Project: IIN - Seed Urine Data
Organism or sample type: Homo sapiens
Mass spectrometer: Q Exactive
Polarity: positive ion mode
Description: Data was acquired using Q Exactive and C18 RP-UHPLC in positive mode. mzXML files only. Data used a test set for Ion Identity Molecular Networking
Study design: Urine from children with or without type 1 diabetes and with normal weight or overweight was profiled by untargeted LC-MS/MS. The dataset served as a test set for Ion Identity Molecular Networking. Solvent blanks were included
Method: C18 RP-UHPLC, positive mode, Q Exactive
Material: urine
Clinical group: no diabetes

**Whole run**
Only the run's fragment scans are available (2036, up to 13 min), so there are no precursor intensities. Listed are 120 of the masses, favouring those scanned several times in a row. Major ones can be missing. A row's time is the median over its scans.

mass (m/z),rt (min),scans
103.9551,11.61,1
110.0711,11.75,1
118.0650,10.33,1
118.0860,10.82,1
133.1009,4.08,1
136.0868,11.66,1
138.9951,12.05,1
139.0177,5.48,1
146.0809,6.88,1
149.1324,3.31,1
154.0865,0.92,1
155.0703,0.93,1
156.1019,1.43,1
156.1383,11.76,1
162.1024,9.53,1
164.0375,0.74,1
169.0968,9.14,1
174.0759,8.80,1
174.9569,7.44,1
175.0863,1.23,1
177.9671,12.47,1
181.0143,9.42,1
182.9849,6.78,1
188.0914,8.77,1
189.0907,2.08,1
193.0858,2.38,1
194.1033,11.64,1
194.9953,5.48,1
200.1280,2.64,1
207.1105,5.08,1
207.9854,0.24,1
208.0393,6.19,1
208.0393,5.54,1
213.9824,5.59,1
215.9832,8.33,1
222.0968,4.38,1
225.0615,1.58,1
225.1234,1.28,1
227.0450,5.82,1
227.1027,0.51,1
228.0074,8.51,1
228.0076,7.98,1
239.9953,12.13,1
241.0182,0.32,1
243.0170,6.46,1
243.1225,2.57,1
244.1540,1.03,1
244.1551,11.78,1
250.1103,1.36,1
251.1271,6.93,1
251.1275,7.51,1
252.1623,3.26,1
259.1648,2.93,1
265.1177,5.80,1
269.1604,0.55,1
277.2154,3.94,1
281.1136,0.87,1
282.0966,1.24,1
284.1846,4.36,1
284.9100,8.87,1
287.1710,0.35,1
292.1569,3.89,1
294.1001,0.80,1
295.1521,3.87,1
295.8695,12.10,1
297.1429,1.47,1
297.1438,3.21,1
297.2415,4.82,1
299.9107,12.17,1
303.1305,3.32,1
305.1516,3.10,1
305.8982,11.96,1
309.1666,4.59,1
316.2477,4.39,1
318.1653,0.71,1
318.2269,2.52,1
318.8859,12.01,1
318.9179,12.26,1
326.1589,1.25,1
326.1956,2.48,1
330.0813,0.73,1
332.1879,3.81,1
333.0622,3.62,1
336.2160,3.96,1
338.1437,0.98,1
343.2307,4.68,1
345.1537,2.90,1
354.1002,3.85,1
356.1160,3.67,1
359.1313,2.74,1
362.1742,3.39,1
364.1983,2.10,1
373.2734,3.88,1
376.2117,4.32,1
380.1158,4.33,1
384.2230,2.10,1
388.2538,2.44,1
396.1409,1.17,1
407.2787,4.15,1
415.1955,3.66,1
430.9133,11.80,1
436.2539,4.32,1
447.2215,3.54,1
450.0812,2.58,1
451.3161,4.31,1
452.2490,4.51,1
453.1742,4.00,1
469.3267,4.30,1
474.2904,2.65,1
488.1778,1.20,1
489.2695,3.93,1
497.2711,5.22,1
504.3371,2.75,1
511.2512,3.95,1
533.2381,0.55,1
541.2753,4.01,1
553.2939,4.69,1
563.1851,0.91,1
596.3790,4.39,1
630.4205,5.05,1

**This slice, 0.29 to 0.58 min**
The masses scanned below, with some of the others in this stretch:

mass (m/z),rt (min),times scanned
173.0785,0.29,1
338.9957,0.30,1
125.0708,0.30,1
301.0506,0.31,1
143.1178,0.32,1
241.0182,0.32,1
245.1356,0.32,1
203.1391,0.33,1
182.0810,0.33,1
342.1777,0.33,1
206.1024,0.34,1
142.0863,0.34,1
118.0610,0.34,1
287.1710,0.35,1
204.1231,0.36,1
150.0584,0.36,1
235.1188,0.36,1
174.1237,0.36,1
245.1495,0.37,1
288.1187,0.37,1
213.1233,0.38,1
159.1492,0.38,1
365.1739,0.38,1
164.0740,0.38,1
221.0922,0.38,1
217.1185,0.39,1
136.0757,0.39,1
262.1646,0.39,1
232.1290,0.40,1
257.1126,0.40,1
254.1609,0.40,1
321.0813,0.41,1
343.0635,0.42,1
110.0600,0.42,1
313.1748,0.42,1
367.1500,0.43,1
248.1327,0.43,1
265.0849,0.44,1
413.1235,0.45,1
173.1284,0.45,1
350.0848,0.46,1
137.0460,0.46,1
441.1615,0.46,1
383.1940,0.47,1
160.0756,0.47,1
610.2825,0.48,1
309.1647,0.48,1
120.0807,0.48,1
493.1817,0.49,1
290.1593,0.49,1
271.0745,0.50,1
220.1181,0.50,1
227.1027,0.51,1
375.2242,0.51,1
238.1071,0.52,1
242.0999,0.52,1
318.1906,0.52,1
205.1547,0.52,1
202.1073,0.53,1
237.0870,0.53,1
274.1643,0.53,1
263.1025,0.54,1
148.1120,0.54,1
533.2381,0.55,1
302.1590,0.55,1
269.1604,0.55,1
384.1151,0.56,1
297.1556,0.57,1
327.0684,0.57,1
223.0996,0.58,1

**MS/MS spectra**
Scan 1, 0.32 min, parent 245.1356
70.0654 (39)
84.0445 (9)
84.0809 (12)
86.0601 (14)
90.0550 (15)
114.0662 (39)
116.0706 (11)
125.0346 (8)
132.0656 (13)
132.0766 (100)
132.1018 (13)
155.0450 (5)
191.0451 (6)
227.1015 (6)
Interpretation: By mass alone: 114.0662 C4H8N3O+, 86.0601 C4H8NO+, 84.0809 C5H10N+, 84.0445 C4H6NO+, 70.0654 C4H8N+. Possible markers: 70.0654 (proline immonium). Formula candidates: C8H17N6O3+ 0.24. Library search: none.

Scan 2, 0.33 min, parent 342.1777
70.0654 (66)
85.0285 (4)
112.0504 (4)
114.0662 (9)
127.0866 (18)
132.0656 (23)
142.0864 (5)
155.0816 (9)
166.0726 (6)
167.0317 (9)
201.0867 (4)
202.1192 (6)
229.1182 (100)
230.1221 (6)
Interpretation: Tentative composition C14H24N5O5+.
Annotated peaks: 70.0654: C4H8N+; 85.0285: C4H5O2+; 112.0504: C4H6N3O+; 114.0662: C4H8N3O+; 127.0866: C6H11N2O+; 132.0656: C5H10NO3+; 142.0864: C7H12NO2+; 155.0816: C7H11N2O2+; 166.0726: C6H8N5O+; 201.0867: C8H13N2O4+; 202.1192: C8H16N3O3+; 229.1182: C10H17N2O4+

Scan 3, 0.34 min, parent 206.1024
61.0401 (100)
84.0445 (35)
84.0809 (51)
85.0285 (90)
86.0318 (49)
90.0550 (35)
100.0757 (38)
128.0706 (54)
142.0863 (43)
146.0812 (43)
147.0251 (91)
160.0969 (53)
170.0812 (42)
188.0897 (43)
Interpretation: Likely formula C8H15NO5 ([M+H]+, ion C8H16NO5+).
Annotated peaks: 84.0445: C4H6NO+; 84.0809: C5H10N+; 85.0285: C4H5O2+; 90.0550: C3H8NO2+; 100.0757: C5H10NO+; 128.0706: C6H10NO2+; 142.0863: C7H12NO2+; 146.0812: C6H12NO3+; 160.0969: C7H14NO3+; 170.0812: C8H12NO3+

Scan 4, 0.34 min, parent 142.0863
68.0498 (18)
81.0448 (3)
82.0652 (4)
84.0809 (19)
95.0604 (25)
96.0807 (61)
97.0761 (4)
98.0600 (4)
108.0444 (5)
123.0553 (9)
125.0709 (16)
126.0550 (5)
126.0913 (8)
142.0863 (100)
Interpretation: Likely formula C7H11NO2 ([M+H]+, ion C7H12NO2+).
Annotated peaks: 68.0498: C4H6N+; 82.0652: C5H8N+; 84.0809: C5H10N+; 96.0807: C6H10N+; 98.0600: C5H8NO+; 108.0444: C6H6NO+; 126.0550: C6H8NO2+; 142.0863: C7H12NO2+ precursor

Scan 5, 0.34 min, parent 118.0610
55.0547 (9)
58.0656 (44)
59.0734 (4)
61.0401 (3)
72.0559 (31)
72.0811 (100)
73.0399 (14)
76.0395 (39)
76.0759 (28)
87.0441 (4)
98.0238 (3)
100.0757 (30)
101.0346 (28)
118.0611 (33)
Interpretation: Tentative composition C3H8N3O2+. This spectrum alone may not be enough to confirm it.

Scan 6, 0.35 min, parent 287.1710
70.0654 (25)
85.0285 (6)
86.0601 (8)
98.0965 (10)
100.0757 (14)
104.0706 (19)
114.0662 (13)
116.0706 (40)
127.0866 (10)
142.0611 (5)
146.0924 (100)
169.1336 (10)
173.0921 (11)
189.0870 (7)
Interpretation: Formula candidates: C12H23N4O4+ 0.51. Top candidate: [M+H]+ of C12H22N4O4. Under C12H23N4O4+: fragment formulas: 189.0870 C7H13N2O4+, 173.0921 C7H13N2O3+, 169.1336 C9H17N2O+, 146.0924 C5H12N3O2+, 142.0611 C5H8N3O2+, 127.0866 C6H11N2O+, 116.0706 C5H10NO2+, 114.0662 C4H8N3O+, 104.0706 C4H10NO2+, 100.0757 C5H10NO+, 98.0965 C6H12N+, 86.0601 C4H8NO+, 85.0285 C4H5O2+, 70.0654 C4H8N+. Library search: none.

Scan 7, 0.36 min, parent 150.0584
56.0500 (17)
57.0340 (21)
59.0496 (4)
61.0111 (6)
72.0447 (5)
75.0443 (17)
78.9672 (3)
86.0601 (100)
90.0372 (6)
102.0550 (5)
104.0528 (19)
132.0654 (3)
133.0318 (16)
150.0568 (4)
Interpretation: Tentatively Methionine, CSCCC(N)C(=O)O (C5H11NO2S, [M+H]+).
Structure candidates for C5H11NO2S [M+H]+, most likely first: 0.54 Methionine, CSCCC(N)C(=O)O; 0.46 not listed
Annotated peaks: 56.0500: C3H6N+; 57.0340: C3H5O+; 61.0111: C2H5S+; 72.0447: C3H6NO+; 75.0443: C3H7O2+; 86.0601: C4H8NO+; 90.0372: C3H8NS+; 102.0550: C4H8NO2+; 104.0528: C4H10NS+; 133.0318: C5H9O2S+; 150.0568: C5H12NO2S+ precursor

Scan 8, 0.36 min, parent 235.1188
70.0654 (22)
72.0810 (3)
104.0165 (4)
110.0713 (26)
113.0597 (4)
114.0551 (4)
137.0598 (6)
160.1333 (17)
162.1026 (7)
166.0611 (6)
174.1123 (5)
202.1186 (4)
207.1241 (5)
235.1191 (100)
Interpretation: [M+H]+ of C11H14N4O2, probably Cyclo(his-pro), O=C1C(Cc2cnc[nH]2)N=C(O)C2CCCN12. Class: Carboxylic acids and derivatives.
Structure candidates for C11H14N4O2 [M+H]+, most likely first: 0.80 Cyclo(his-pro), O=C1C(Cc2cnc[nH]2)N=C(O)C2CCCN12; 0.20 not listed
Annotated peaks: 70.0654: C4H8N+ pyrrolinium (proline/pyrrolidine immonium); 72.0810: C4H10N+; 110.0713: C5H8N3+ histidine immonium; 113.0597: C6H9O2+; 114.0551: C5H8NO2+; 137.0598: C8H9O2+; 162.1026: C9H12N3+; 166.0611: C7H8N3O2+; 207.1241: C10H15N4O+; 235.1191: C11H15N4O2+ precursor

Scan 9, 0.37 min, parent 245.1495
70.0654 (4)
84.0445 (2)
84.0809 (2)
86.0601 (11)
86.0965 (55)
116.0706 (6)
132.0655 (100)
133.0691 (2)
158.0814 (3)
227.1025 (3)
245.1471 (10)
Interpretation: [M+H]+ of C11H20N2O4; a weak lead is CC(C)CC(N)C(=O)N1CC(O)CC1C(=O)O or something close to it. Class: Carboxylic acids and derivatives.
Annotated peaks: 70.0654: C4H8N+; 86.0601: C4H8NO+; 86.0965: C5H12N+; 116.0706: C5H10NO2+; 132.0655: C5H10NO3+; 245.1471: C11H21N2O4+ precursor

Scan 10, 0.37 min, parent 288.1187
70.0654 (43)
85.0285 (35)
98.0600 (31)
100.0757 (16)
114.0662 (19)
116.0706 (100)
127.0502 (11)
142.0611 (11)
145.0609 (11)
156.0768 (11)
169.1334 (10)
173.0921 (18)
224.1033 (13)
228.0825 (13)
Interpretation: [M+H]+ of C11H17N3O6; a weak lead is Asp-Gly-Pro, NC(CC(=O)O)C(=O)NCC(=O)N1CCCC1C(=O)O or something close to it.
Structure candidates for C11H17N3O6 [M+H]+, most likely first: 0.41 Asp-Gly-Pro, NC(CC(=O)O)C(=O)NCC(=O)N1CCCC1C(=O)O; 0.59 not listed
Annotated peaks: 70.0654: C4H8N+; 85.0285: C4H5O2+; 98.0600: C5H8NO+; 100.0757: C5H10NO+; 114.0662: C4H8N3O+; 116.0706: C5H10NO2+; 127.0502: C5H7N2O2+; 142.0611: C5H8N3O2+; 145.0609: C5H9N2O3+; 156.0768: C6H10N3O2+; 169.1334: C9H17N2O+; 173.0921: C7H13N2O3+; 224.1033: C10H14N3O3+

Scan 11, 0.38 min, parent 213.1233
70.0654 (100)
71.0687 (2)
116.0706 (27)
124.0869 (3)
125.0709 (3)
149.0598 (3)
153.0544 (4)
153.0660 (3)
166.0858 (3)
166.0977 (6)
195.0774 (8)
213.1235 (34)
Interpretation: Likely Pro-Pro, O=C(O)C1CCCN1C(=O)C1CCCN1 or a close isomer (C10H16N2O3, [M+H]+).
Annotated peaks: 70.0654: C4H8N+; 116.0706: C5H10NO2+; 213.1235: C10H17N2O3+ precursor

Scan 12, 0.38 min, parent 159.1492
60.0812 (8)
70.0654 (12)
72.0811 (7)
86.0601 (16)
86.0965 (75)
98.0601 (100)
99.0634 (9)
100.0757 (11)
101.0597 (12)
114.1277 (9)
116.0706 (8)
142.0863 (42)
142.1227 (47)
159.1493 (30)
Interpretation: Likely formula C8H18N2O ([M+H]+, ion C8H19N2O+).
Structure candidates for C8H18N2O [M+H]+, most likely first: 0.22 C3:0 Cadaverine, CCC(=O)NCCCCCN; 0.78 not listed
Annotated peaks: 60.0812: C3H10N+; 70.0654: C4H8N+; 72.0811: C4H10N+; 86.0601: C4H8NO+; 86.0965: C5H12N+; 100.0757: C5H10NO+; 114.1277: C7H16N+; 142.1227: C8H16NO+; 159.1493: C8H19N2O+ precursor

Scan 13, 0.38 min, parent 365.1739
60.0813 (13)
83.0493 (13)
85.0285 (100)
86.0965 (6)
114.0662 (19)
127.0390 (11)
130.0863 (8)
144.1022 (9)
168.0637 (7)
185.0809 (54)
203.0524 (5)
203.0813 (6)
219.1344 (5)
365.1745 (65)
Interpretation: Tentative composition C15H29N2O6S+. A better scan would help confirm this.
Annotated peaks: 60.0813: C3H10N+; 83.0493: C5H7O+; 85.0285: C4H5O2+; 86.0965: C5H12N+; 127.0390: C6H7O3+; 130.0863: C6H12NO2+; 144.1022: C7H14NO2+; 185.0809: C9H13O4+; 203.0524: C12H11OS+; 219.1344: C9H19N2O4+; 365.1745: C15H29N2O6S+ precursor

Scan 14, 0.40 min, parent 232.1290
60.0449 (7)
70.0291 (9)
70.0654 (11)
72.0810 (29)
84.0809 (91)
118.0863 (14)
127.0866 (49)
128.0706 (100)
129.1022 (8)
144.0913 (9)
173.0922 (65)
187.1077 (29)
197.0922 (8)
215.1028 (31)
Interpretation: Tentatively N-acetylhomocitrulline, CC(=O)NC(CCCCNC(N)=O)C(=O)O (C9H17N3O4, [M+H]+). Class: Carboxylic acids and derivatives.
Structure candidates for C9H17N3O4 [M+H]+, most likely first: 0.57 N-acetylhomocitrulline, CC(=O)NC(CCCCNC(N)=O)C(=O)O; 0.04 6-acetamido-2-(carbamoylamino)hexanoic acid, CC(=O)NCCCCC(NC(N)=O)C(=O)O; 0.39 not listed
Annotated peaks: 60.0449: C2H6NO+; 70.0291: C3H4NO+; 70.0654: C4H8N+; 72.0810: C4H10N+; 84.0809: C5H10N+; 118.0863: C5H12NO2+; 127.0866: C6H11N2O+; 128.0706: C6H10NO2+; 129.1022: C6H13N2O+; 173.0922: C7H13N2O3+; 187.1077: C8H15N2O3+; 197.0922: C9H13N2O3+; 215.1028: C9H15N2O4+

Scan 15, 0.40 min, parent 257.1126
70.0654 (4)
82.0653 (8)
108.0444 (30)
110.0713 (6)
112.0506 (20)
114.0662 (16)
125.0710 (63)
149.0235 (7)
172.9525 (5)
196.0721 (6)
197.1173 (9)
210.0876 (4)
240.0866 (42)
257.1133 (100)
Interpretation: Likely formula C11H16N2O5 ([M+H]+, ion C11H17N2O5+).
Structure candidates for C11H16N2O5 [M+H]+, most likely first: 0.45 1-(beta-Ribofuranosyl)-1,4-dihydronicotinamide, NC(=O)C1=CN(C2OC(CO)C(O)C2O)C=CC1; 0.55 not listed
Annotated peaks: 70.0654: C4H8N+; 82.0653: C5H8N+; 108.0444: C6H6NO+; 125.0710: C6H9N2O+; 149.0235: C8H5O3+; 240.0866: C11H14NO5+; 257.1133: C11H17N2O5+ precursor

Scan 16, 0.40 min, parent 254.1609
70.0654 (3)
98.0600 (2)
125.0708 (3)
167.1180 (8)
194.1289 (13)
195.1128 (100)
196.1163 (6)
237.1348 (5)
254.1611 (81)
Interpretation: [M+H]+ of C11H19N5O2; a weak lead is Verpacamide A, NC(N)=NCCCC1NC(=O)C2CCCN2C1=O or something close to it. Class: Carboxylic acids and derivatives.
Annotated peaks: 167.1180: C9H15N2O+; 194.1289: C10H16N3O+; 195.1128: C10H15N2O2+; 237.1348: C11H17N4O2+; 254.1611: C11H20N5O2+ precursor

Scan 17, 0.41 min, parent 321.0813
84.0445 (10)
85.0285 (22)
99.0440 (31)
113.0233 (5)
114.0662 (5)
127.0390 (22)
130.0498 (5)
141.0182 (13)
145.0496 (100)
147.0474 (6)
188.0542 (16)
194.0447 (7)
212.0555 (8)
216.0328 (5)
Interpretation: Tentative composition C12H17O10+.
Annotated peaks: 85.0285: C4H5O2+; 99.0440: C5H7O2+; 113.0233: C5H5O3+; 127.0390: C6H7O3+; 141.0182: C6H5O4+; 145.0496: C6H9O4+

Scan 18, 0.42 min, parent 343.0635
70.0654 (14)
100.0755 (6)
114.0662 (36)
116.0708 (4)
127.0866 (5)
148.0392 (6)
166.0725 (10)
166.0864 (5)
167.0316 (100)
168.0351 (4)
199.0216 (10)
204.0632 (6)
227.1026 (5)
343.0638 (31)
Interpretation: Losses from the precursor: C6H8O6 to 167.0316. By mass alone: 114.0662 C4H8N3O+, 100.0755 C5H10NO+, 70.0654 C4H8N+. No formula scored well. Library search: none.

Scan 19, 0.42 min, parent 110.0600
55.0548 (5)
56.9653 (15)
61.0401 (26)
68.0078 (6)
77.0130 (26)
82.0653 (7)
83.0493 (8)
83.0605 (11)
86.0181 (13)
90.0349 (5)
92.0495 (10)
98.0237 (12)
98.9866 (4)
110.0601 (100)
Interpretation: Tentative composition C6H8NO+.

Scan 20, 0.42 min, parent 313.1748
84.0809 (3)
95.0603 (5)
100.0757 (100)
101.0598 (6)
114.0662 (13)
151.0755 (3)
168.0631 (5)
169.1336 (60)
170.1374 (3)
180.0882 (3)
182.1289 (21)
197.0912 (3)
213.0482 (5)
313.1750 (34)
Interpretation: Formula candidates: C15H25N2O5+ 0.73. Top candidate: [M+H]+ of C15H24N2O5. Under C15H25N2O5+: peaks explained: 169.1336 C9H17N2O+, 101.0598 C5H9O2+, 100.0757 C5H10NO+, 95.0603 C5H7N2+. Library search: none.

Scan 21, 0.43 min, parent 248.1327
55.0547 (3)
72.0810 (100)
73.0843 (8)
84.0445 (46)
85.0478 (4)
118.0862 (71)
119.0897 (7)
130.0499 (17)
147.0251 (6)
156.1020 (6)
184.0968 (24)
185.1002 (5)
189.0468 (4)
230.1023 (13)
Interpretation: By mass alone: 156.1020 C8H14NO2+, 130.0499 C5H8NO3+, 118.0862 C5H12NO2+, 84.0445 C4H6NO+, 72.0810 C4H10N+. Possible markers: 84.0445 (glutamate or glutamine fragment). No formula scored well. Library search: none.

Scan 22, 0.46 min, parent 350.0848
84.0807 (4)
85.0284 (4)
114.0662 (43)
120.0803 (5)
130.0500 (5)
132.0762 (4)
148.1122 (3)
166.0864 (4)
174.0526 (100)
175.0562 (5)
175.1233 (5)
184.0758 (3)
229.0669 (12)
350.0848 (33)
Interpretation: Losses from the precursor: C6H8O6 to 174.0526. By mass alone: 114.0662 C4H8N3O+. No formula scored well. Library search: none.

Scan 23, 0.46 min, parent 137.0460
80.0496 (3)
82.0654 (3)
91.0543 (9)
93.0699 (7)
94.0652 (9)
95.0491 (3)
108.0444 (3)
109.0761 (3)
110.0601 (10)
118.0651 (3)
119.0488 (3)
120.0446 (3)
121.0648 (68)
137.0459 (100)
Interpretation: Tentative composition C5H5N4O+.

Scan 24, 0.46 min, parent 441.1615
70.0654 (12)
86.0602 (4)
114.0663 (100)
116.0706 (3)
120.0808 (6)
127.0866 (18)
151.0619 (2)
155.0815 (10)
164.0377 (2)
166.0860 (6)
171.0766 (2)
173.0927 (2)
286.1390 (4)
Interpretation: By mass alone: 155.0815 C7H11N2O2+, 127.0866 C6H11N2O+, 120.0808 C8H10N+, 114.0663 C4H8N3O+, 70.0654 C4H8N+. No formula scored well. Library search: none.

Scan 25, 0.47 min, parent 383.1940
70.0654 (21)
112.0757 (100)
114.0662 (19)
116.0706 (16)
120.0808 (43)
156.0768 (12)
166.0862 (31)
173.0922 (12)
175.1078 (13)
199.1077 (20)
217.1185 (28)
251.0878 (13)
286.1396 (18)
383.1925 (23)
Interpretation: By mass alone: 173.0922 C7H13N2O3+, 156.0768 C6H10N3O2+, 120.0808 C8H10N+, 116.0706 C5H10NO2+, 114.0662 C4H8N3O+, 112.0757 C6H10NO+, 70.0654 C4H8N+. Possible markers: 120.0808 (phenylalanine immonium), 70.0654 (proline immonium). No formula scored well. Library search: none.

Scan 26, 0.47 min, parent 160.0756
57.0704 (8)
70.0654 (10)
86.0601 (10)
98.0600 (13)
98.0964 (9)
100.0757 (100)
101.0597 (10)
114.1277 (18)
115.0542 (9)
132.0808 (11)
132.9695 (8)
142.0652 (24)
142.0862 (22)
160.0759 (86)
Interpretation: Likely formula C10H9NO ([M+H]+, ion C10H10NO+).

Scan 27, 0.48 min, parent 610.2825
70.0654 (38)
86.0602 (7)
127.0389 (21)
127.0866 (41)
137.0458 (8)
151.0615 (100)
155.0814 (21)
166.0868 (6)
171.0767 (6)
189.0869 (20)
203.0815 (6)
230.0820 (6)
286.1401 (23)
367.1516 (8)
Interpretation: By mass alone: 171.0767 C7H11N2O3+, 166.0868 C9H12NO2+, 155.0814 C7H11N2O2+, 151.0615 C6H7N4O+, 137.0458 C5H5N4O+, 127.0866 C6H11N2O+, 127.0389 C6H7O3+, 86.0602 C4H8NO+, 70.0654 C4H8N+. Possible markers: 70.0654 (proline immonium). No formula scored well. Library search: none.

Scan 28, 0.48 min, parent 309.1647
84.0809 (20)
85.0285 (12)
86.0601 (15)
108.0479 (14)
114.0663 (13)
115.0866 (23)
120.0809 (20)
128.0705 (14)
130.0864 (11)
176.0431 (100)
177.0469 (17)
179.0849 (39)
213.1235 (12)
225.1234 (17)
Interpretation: Tentative composition C12H25N2O7+. A better scan would help confirm this.
Structure candidates for C12H24N2O7 [M+H]+, most likely first: 0.38 fructosyl-lysine, NC(CCCCNCC(=O)C(O)C(O)C(O)CO)C(=O)O; 0.62 not listed
Annotated peaks: 84.0809: C5H10N+; 85.0285: C4H5O2+; 86.0601: C4H8NO+; 115.0866: C5H11N2O+; 120.0809: C8H10N+; 128.0705: C6H10NO2+; 130.0864: C6H12NO2+; 213.1235: C10H17N2O3+; 225.1234: C11H17N2O3+

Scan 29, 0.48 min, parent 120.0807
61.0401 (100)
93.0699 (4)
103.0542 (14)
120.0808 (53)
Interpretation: Ion formula C8H10N+; adduct and structure open. Much of the strong signal is not assigned to this ion.

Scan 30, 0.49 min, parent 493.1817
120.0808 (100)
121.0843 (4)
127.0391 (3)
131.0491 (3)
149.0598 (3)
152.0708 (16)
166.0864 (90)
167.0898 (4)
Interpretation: By mass alone: 152.0708 C8H10NO2+, 120.0808 C8H10N+. Possible markers: 120.0808 (phenylalanine immonium). No formula scored well. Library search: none.

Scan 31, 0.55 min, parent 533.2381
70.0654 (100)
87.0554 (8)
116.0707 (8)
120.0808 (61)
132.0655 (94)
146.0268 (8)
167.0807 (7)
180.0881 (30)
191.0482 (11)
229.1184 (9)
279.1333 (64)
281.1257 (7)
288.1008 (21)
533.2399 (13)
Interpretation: Likely formula C21H36N6O8S ([M+H]+, ion C21H37N6O8S+). A better scan would help confirm this.
Annotated peaks: 70.0654: C4H8N+; 87.0554: C3H7N2O+; 116.0707: C5H10NO2+; 120.0808: C8H10N+; 132.0655: C5H10NO3+; 146.0268: C5H8NO2S+; 167.0807: C8H11N2O2+; 180.0881: C7H10N5O+; 229.1184: C10H17N2O4+; 279.1333: C14H19N2O4+; 533.2399: C21H37N6O8S+ precursor

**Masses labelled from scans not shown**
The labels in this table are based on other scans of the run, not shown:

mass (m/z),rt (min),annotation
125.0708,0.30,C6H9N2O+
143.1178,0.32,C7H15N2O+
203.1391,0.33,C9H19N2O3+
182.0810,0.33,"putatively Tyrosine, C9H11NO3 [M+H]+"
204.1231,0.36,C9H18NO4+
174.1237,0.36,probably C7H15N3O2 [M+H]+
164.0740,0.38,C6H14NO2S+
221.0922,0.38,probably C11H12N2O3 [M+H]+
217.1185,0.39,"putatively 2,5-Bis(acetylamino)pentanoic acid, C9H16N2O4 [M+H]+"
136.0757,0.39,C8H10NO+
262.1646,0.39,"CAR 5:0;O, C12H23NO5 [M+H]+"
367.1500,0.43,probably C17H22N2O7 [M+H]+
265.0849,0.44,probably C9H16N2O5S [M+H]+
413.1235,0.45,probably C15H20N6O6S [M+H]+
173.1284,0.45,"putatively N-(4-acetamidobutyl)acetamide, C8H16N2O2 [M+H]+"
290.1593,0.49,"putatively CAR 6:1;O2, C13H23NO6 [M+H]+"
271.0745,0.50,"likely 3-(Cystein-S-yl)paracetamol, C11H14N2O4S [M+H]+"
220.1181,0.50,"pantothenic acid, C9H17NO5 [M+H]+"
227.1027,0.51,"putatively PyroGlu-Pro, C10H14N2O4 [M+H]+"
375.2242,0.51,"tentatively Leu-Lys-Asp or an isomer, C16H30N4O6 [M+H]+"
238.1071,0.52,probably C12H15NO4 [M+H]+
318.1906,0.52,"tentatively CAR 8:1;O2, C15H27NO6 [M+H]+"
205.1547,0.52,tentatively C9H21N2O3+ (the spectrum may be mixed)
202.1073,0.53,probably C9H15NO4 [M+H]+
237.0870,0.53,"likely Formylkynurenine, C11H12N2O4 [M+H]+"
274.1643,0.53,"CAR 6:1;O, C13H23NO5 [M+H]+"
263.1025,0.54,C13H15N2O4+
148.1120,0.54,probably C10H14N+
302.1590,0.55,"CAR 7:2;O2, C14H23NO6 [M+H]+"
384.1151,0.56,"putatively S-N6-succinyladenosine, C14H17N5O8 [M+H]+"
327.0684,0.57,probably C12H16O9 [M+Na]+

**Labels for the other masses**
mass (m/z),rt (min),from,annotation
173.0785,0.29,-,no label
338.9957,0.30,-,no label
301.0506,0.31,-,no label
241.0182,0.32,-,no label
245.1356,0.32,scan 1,no label
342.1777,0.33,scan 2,tentatively C14H24N5O5+
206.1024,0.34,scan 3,probably C8H15NO5 [M+H]+
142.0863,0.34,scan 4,probably C7H11NO2 [M+H]+
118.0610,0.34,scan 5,tentatively C3H8N3O2+
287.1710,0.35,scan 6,no label
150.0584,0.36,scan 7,"tentatively Methionine, C5H11NO2S [M+H]+"
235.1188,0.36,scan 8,"likely Cyclo(his-pro), C11H14N4O2 [M+H]+"
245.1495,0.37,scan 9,"tentatively CC(C)CC(N)C(=O)N1CC(O)CC1C(=O)O or an isomer, C11H20N2O4 [M+H]+"
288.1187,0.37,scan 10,"tentatively Asp-Gly-Pro or an isomer, C11H17N3O6 [M+H]+"
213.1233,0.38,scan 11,"likely Pro-Pro or an isomer, C10H16N2O3 [M+H]+"
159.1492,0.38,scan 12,probably C8H18N2O [M+H]+
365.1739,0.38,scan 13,tentatively C15H29N2O6S+
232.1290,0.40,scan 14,"tentatively N-acetylhomocitrulline, C9H17N3O4 [M+H]+"
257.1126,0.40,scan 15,probably C11H16N2O5 [M+H]+
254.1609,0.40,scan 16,"tentatively Verpacamide A or an isomer, C11H19N5O2 [M+H]+"
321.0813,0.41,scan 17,tentatively C12H17O10+
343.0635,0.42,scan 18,no label
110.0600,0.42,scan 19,tentatively C6H8NO+
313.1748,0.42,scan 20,no label
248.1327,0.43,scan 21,no label
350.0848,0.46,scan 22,no label
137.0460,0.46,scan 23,tentatively C5H5N4O+
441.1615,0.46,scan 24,no label
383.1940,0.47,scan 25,no label
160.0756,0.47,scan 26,probably C10H9NO [M+H]+
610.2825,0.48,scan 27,no label
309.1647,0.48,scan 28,tentatively C12H25N2O7+
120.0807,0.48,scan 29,probably C8H10N+ (the spectrum may be mixed)
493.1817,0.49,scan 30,no label
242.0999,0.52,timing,probably [M+Na]+ of the molecule that gives 220.1181 (pantothenic acid)
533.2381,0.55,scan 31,probably C21H36N6O8S [M+H]+
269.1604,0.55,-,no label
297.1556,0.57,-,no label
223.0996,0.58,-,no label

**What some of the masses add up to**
- At 0.50 min, 2 masses probably come from one molecule, pantothenic acid (C9H17NO5): 220.1181 [M+H]+ and 242.0999 [M+Na]+.